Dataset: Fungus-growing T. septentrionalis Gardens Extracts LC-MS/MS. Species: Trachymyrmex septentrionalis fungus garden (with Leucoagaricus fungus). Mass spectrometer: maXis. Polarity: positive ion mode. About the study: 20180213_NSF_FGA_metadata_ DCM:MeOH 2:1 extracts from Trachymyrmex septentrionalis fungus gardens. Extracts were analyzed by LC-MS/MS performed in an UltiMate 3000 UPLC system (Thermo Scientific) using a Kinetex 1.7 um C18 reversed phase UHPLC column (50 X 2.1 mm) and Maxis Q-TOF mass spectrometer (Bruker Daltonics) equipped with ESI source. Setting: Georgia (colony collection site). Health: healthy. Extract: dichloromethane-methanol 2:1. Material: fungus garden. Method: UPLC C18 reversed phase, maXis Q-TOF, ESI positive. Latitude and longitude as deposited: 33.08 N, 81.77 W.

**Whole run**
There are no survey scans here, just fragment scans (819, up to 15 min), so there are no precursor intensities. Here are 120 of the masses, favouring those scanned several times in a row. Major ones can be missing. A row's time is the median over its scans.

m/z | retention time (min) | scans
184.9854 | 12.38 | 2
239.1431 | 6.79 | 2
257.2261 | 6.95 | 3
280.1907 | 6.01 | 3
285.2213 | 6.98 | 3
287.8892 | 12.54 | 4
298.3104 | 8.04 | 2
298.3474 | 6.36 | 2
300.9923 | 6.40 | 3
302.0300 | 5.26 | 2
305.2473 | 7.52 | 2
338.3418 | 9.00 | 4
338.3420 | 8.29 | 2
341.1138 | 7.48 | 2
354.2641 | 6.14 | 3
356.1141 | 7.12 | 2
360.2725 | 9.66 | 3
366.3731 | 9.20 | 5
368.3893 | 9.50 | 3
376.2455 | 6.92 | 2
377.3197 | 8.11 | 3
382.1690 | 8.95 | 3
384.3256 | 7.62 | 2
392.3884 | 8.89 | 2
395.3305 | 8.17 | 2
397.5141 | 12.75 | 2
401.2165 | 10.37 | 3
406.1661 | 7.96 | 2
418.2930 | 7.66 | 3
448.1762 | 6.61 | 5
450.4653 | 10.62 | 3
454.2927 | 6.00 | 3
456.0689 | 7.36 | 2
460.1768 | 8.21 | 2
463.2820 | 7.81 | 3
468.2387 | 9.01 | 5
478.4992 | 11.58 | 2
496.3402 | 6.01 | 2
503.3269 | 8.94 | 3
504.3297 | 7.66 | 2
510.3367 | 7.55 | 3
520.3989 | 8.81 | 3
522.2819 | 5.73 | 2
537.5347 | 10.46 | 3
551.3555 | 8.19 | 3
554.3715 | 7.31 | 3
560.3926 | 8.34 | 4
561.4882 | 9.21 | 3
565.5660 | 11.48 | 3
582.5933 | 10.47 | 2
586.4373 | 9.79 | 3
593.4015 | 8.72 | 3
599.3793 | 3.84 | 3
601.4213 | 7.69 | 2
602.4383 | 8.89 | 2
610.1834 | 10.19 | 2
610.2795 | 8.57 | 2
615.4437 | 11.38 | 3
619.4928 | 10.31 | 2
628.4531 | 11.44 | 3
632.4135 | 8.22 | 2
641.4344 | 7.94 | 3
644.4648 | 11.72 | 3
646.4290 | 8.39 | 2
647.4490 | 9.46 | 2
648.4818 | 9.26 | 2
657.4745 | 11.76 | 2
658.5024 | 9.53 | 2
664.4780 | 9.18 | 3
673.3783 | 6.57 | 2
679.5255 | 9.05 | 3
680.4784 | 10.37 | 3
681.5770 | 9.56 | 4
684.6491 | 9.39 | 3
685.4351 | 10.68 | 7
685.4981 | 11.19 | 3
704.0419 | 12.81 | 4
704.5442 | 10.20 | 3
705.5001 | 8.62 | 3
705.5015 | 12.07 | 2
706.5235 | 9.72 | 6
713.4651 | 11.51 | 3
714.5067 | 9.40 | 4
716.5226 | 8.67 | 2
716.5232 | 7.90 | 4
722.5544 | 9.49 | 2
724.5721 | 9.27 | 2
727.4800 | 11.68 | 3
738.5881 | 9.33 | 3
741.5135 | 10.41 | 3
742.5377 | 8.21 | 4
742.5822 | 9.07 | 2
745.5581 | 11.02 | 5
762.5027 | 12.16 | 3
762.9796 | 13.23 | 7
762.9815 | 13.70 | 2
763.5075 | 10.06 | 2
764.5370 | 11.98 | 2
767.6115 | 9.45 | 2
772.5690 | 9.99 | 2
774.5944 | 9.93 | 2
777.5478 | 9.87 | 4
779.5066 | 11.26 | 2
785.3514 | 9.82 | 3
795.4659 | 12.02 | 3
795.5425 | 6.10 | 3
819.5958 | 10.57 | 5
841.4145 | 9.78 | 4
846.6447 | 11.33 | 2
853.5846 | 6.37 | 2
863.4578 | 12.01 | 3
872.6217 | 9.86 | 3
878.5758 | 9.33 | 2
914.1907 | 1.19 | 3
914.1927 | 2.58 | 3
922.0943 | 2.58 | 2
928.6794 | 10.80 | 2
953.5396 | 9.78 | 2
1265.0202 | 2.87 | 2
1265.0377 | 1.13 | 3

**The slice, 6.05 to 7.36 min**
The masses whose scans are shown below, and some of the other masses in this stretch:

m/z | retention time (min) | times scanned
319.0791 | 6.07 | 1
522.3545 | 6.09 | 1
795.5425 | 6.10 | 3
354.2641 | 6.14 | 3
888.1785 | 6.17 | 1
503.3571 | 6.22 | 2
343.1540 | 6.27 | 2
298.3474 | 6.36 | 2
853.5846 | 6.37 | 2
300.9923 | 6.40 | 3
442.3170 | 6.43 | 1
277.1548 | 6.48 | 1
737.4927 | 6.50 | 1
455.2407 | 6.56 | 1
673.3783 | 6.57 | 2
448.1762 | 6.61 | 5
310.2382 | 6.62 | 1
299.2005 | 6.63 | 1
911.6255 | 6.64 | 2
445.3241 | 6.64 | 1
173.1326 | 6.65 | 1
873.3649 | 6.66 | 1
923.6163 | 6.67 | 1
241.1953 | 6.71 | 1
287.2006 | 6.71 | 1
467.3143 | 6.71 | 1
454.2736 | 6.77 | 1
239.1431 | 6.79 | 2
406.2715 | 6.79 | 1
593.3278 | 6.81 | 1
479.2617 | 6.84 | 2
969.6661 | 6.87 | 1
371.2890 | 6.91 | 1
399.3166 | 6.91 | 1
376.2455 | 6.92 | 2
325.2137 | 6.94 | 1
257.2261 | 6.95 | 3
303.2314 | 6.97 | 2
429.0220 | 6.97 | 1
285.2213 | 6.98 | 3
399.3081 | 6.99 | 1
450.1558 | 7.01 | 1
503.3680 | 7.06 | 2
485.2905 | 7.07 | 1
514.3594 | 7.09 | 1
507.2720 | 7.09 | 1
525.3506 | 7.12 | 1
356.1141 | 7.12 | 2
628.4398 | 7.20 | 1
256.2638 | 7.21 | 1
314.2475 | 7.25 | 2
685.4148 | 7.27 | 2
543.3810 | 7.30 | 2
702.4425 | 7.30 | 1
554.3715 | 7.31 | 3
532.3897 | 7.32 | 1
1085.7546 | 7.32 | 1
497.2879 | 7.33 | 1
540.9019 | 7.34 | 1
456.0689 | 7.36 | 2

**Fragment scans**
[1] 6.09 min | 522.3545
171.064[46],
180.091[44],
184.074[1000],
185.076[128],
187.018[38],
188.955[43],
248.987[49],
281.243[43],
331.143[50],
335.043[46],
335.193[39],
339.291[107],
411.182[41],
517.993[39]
Ion formula C26H53NO7P+; adduct and structure open. Likely class: Glycerophospholipids.
Assigned peaks:
- m/z 171.064 C8H11O4+
- m/z 184.074 C5H15NO4P+
- m/z 339.291 C21H39O3+

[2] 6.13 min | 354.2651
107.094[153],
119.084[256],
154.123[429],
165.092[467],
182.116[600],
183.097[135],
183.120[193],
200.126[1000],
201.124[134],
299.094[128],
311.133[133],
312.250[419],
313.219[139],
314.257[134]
Likely formula C20H35NO4 ([M+H]+, ion C20H36NO4+). Some main peaks are unassigned, so the spectrum may be mixed.

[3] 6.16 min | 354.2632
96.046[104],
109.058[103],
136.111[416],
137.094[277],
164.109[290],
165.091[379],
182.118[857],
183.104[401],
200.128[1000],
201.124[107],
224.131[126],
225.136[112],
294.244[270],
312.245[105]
Likely formula C20H35NO4 ([M+H]+, ion C20H36NO4+).
Assigned peaks:
- m/z 96.046 C5H6NO+
- m/z 165.091 C10H13O2+
- m/z 182.118 C10H16NO2+
- m/z 183.104 C13H13N+•
- m/z 200.128 C10H18NO3+
- m/z 225.136 C12H19NO3+•
- m/z 294.244 C18H32NO2+ (loss of C2H4O2)

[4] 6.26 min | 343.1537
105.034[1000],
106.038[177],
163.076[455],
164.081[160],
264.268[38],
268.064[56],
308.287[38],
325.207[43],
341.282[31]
[M+H]+ of C20H22O5; best candidate, uncertain: Di(propylene glycol) dibenzoate, CC(COCC(C)OC(=O)c1ccccc1)OC(=O)c1ccccc1. Likely class: Benzene and substituted derivatives. A better scan would help confirm this.
Possible structures for C20H22O5 [M+H]+ (probability):
- Di(propylene glycol) dibenzoate, CC(COCC(C)OC(=O)c1ccccc1)OC(=O)c1ccccc1: 0.57
- 2-(2-benzoyloxypropoxy)propyl benzoate, CC(COC(=O)c1ccccc1)OCC(C)OC(=O)c1ccccc1: 0.13
- 3-(3-benzoyloxypropoxy)propyl benzoate, O=C(OCCCOCCCOC(=O)c1ccccc1)c1ccccc1: 0.10
- 2-(1-benzoyloxypropan-2-yloxy)propyl benzoate, CC(COC(=O)c1ccccc1)OC(C)COC(=O)c1ccccc1: 0.05
- other: 0.15
Assigned peaks:
- m/z 105.034 C7H5O+
- m/z 163.076 C10H11O2+

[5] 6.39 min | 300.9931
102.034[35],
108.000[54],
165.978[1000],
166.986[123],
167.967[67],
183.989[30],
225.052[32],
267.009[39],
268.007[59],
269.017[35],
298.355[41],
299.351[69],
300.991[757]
Likely formula C14H8N2S3 ([M+H]+, ion C14H9N2S3+). A better scan would help confirm this.
Assigned peaks:
- m/z 165.978 C7H4NS2+
- m/z 166.986 C7H5NS2+•
- m/z 300.991 C14H9N2S3+ precursor

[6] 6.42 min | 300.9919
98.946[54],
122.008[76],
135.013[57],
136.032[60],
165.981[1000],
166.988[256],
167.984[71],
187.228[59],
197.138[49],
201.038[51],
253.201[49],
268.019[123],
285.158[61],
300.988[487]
Ion formula probably C14H9N2S3+. A better scan would help confirm this. Some main peaks are unassigned, so the spectrum may be mixed.

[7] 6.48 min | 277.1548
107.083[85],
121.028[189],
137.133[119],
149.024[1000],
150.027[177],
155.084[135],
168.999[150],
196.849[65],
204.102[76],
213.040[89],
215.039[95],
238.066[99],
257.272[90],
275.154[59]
Likely formula C15H20N2O3 ([M+H]+, ion C15H21N2O3+).
Assigned peaks:
- m/z 121.028 C7H5O2+
- m/z 137.133 C10H17+
- m/z 149.024 C8H5O3+
- m/z 204.102 C12H14NO2+ (loss of C3H7NO)

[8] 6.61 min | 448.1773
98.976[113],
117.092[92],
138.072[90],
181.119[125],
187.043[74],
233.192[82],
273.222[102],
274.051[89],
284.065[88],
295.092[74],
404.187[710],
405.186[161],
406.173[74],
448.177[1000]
Mass differences fit CO2 to 404.187. Fragments with one fitting formula: 117.092 C6H13O2+.

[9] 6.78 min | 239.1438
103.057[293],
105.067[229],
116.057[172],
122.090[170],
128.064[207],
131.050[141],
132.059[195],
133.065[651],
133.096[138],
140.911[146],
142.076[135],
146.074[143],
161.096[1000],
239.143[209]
Ion formula probably C17H19O+. A better scan would help confirm this. Some main peaks are unassigned, so the spectrum may be mixed.

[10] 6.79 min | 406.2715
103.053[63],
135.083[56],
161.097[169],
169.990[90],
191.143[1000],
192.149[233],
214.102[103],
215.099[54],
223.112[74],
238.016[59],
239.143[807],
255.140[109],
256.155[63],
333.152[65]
Likely formula C27H32O2 ([M+NH4]+, ion C27H36NO2+). Likely class: Benzene and substituted derivatives.
Assigned peaks:
- m/z 103.053 C8H7+
- m/z 161.097 C11H13O+
- m/z 191.143 C13H19O+
- m/z 223.112 C16H15O+
- m/z 239.143 C17H19O+

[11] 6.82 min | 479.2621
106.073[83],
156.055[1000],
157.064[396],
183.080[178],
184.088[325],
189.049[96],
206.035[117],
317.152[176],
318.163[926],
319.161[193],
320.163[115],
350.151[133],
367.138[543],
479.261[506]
Ion formula probably C25H44NaO3S2+.
Assigned peaks:
- m/z 157.064 C11H9O+
- m/z 183.080 C13H11O+
- m/z 318.163 C17H27NaO2S+•
- m/z 367.138 C17H28NaO3S2+
- m/z 479.261 C25H44NaO3S2+ precursor

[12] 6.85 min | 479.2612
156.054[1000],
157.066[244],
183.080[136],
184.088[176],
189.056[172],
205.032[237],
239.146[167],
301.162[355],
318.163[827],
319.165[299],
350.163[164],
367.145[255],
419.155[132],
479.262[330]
Likely formula C25H44O3S2 ([M+Na]+, ion C25H44NaO3S2+). This ion alone may not settle the call.
Assigned peaks:
- m/z 157.066 C6H14NaOS+
- m/z 183.080 C13H11O+
- m/z 318.163 C17H27NaO2S+•
- m/z 479.262 C25H44NaO3S2+ precursor

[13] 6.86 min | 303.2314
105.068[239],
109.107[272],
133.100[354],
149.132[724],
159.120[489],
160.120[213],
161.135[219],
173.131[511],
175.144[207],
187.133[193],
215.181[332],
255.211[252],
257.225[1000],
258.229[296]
Ion formula C20H31O2+; adduct and structure open. Some main peaks are unassigned, so the spectrum may be mixed.

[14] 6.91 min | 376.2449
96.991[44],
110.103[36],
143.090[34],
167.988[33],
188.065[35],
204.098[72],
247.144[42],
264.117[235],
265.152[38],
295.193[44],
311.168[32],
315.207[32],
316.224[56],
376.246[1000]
Ion formula probably C20H35NNaO4+. A better scan would help confirm this.

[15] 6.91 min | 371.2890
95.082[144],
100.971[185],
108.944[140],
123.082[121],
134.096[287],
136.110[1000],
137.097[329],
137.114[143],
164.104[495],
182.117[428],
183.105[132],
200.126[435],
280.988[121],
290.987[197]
Ion formula C20H39N2O4+; adduct and structure open. Some main peaks are unassigned, so the spectrum may be mixed.

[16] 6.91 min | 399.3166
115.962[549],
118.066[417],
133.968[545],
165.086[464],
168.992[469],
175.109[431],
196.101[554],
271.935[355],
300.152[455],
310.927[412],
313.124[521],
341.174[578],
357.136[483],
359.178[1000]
Fragments with one fitting formula: 118.066 C8H8N+.

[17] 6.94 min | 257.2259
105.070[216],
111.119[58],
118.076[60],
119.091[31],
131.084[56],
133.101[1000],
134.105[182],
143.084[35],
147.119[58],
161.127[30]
Ion formula probably C19H29+. May be an in-source fragment.
Assigned peaks:
- m/z 105.070 C8H9+
- m/z 133.101 C10H13+

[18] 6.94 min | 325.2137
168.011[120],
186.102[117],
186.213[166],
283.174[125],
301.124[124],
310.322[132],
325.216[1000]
Ion formula C20H30NaO2+; adduct and structure open. This ion alone may not settle the call.

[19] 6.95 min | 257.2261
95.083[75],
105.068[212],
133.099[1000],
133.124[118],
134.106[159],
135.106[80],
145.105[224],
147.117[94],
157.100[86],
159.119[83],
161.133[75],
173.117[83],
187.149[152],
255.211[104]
Ion formula probably C19H29+. May be an in-source fragment. Some main peaks are unassigned, so the spectrum may be mixed.

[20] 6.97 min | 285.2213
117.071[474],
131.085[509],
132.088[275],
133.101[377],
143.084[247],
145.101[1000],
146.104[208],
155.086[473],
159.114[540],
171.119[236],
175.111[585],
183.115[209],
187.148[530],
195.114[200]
Ion formula C20H29O+; adduct and structure open. A better scan would help confirm this.
Assigned peaks:
- m/z 117.071 C9H9+
- m/z 131.085 C10H11+
- m/z 133.101 C10H13+
- m/z 145.101 C11H13+
- m/z 155.086 C12H11+
- m/z 175.111 C12H15O+
- m/z 187.148 C14H19+ (loss of C6H10O)

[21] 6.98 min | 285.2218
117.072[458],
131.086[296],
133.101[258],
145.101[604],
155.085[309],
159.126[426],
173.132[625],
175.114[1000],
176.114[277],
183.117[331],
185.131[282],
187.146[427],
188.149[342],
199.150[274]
Ion formula C20H29O+; adduct and structure open. Some main peaks are unassigned, so the spectrum may be mixed.

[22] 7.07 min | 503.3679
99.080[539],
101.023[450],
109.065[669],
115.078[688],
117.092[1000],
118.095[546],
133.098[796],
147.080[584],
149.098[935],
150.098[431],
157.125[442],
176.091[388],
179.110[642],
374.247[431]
Fragments with one fitting formula: 117.092 C6H13O2+, 101.023 C4H5O3+.

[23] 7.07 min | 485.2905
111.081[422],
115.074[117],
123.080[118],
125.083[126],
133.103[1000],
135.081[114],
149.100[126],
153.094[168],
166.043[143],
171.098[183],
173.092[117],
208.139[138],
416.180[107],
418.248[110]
Ion formula probably C29H41O6+. Some main peaks are unassigned, so the spectrum may be mixed.

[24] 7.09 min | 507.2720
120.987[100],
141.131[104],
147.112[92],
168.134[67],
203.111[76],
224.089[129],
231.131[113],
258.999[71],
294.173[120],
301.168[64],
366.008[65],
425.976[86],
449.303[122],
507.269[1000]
Ion formula probably C29H40NaO6+. This ion alone may not settle the call.

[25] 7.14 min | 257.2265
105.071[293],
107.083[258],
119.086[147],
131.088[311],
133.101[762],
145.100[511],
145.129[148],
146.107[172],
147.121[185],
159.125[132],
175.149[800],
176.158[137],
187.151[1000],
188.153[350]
Ion formula probably C19H29+. May be an in-source fragment. Some main peaks are unassigned, so the spectrum may be mixed.

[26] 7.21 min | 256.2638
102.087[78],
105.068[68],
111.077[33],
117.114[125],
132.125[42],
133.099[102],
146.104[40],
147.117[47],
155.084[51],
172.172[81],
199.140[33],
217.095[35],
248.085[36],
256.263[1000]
Ion formula probably C16H34NO+. A better scan would help confirm this.

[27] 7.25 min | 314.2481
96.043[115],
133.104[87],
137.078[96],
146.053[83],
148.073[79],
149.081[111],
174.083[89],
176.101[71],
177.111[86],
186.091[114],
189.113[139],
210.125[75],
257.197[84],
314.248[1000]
Ion formula probably C21H32NO+. A better scan would help confirm this.

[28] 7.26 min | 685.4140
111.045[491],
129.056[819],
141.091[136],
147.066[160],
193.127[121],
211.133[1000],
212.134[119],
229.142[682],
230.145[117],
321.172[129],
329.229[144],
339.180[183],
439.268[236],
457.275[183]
Ion formula probably C36H61O12+.
Possible structures for C36H60O12 [M+H]+ (probability):
- O=C1CCCCC(=O)OCCCCCCOC(=O)CCCCC(=O)OCCCCCCOC(=O)CCCCC(=O)OCCCCCCO1 (in silico): 0.13
- other: 0.87
Assigned peaks:
- m/z 111.045 C6H7O2+
- m/z 141.091 C8H13O2+
- m/z 147.066 C6H11O4+
- m/z 211.133 C12H19O3+
- m/z 229.142 C12H21O4+
- m/z 321.172 C18H25O5+
- m/z 329.229 C25H29+
- m/z 339.180 C18H27O6+
- m/z 439.268 C24H39O7+

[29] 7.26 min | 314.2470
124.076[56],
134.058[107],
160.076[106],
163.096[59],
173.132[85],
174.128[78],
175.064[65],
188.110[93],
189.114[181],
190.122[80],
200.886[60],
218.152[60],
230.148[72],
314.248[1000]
Ion formula probably C21H32NO+.

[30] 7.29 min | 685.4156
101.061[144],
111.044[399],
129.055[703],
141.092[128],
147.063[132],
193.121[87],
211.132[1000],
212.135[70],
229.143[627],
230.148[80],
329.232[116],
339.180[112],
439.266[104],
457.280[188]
Ion formula probably C36H61O12+.
Possible structures for C36H60O12 [M+H]+ (probability):
- O=C1CCCCC(=O)OCCCCCCOC(=O)CCCCC(=O)OCCCCCCOC(=O)CCCCC(=O)OCCCCCCO1 (in silico): 0.13
- other: 0.87
Assigned peaks:
- m/z 101.061 C5H9O2+
- m/z 111.044 C6H7O2+
- m/z 129.055 C6H9O3+
- m/z 141.092 C8H13O2+
- m/z 211.132 C12H19O3+
- m/z 229.143 C12H21O4+
- m/z 329.232 C18H33O5+
- m/z 339.180 C18H27O6+
- m/z 457.280 C24H41O8+

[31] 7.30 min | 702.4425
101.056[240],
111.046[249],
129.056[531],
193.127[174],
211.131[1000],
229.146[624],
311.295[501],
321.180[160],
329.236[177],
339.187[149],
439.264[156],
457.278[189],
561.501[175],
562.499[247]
Ion formula probably C36H64NO12+. A better scan would help confirm this.
Assigned peaks:
- m/z 129.056 C6H9O3+
- m/z 229.146 C15H19NO+•
- m/z 311.295 C20H39O2+
- m/z 329.236 C21H31NO2+•
- m/z 457.278 C24H41O8+

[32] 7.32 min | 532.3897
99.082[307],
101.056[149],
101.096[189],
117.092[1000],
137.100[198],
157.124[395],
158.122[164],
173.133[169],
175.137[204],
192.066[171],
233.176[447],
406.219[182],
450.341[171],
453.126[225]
Fragments with one fitting formula: 173.133 C13H17+, 117.092 C6H13O2+, 99.082 C6H11O+.

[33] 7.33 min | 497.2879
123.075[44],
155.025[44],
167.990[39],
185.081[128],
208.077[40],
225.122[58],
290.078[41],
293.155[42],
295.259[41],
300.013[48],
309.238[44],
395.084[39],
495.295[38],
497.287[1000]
Ion formula probably C28H42NaO6+. This ion alone may not settle the call.

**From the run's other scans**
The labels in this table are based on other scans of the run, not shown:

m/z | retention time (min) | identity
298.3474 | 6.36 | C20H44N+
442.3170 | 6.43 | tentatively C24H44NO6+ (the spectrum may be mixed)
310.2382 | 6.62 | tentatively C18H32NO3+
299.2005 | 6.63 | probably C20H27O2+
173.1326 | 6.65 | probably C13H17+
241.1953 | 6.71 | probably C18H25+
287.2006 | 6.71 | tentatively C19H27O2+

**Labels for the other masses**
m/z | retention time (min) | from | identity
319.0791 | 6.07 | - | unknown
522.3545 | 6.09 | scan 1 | C26H53NO7P+
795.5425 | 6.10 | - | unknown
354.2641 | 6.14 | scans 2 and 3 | probably C20H35NO4 [M+H]+ (the spectrum may be mixed)
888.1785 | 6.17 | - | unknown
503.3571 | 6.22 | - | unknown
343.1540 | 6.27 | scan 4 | tentatively Di(propylene glycol) dibenzoate, C20H22O5 [M+H]+, usually a lab contaminant
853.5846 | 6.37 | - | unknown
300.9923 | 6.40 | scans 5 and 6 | probably C14H8N2S3 [M+H]+
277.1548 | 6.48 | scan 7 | probably C15H20N2O3 [M+H]+
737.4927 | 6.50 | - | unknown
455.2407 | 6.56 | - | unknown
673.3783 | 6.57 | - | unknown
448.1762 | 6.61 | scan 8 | unknown
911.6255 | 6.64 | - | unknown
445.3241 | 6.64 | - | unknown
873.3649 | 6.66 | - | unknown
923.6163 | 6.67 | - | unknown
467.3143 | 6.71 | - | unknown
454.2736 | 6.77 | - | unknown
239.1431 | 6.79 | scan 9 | tentatively C17H19O+ (the spectrum may be mixed)
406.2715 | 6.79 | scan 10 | probably C27H32O2 [M+NH4]+
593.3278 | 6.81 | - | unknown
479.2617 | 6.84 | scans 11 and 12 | probably C25H44O3S2 [M+Na]+
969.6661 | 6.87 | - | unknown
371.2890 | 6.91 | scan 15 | probably C20H39N2O4+ (the spectrum may be mixed)
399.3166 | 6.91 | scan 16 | unknown
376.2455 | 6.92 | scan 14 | tentatively C20H35NNaO4+
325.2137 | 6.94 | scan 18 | probably C20H30NaO2+
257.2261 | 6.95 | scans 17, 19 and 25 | tentatively C19H29+
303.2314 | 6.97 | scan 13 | probably C20H31O2+ (the spectrum may be mixed)
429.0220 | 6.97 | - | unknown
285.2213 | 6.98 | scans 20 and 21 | probably C20H29O+
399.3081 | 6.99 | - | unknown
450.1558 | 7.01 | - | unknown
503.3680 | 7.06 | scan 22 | unknown
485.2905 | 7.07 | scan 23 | tentatively C29H41O6+ (the spectrum may be mixed)
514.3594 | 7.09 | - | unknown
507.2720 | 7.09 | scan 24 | tentatively C29H40NaO6+
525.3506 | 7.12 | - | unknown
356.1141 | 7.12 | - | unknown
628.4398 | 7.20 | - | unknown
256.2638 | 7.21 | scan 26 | tentatively C16H34NO+
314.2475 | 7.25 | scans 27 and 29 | tentatively C21H32NO+
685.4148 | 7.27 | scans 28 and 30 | tentatively C36H61O12+
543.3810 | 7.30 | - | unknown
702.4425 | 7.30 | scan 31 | tentatively C36H64NO12+
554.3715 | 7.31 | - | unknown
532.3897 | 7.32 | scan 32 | unknown
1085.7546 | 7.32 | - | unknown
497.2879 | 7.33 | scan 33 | tentatively C28H42NaO6+
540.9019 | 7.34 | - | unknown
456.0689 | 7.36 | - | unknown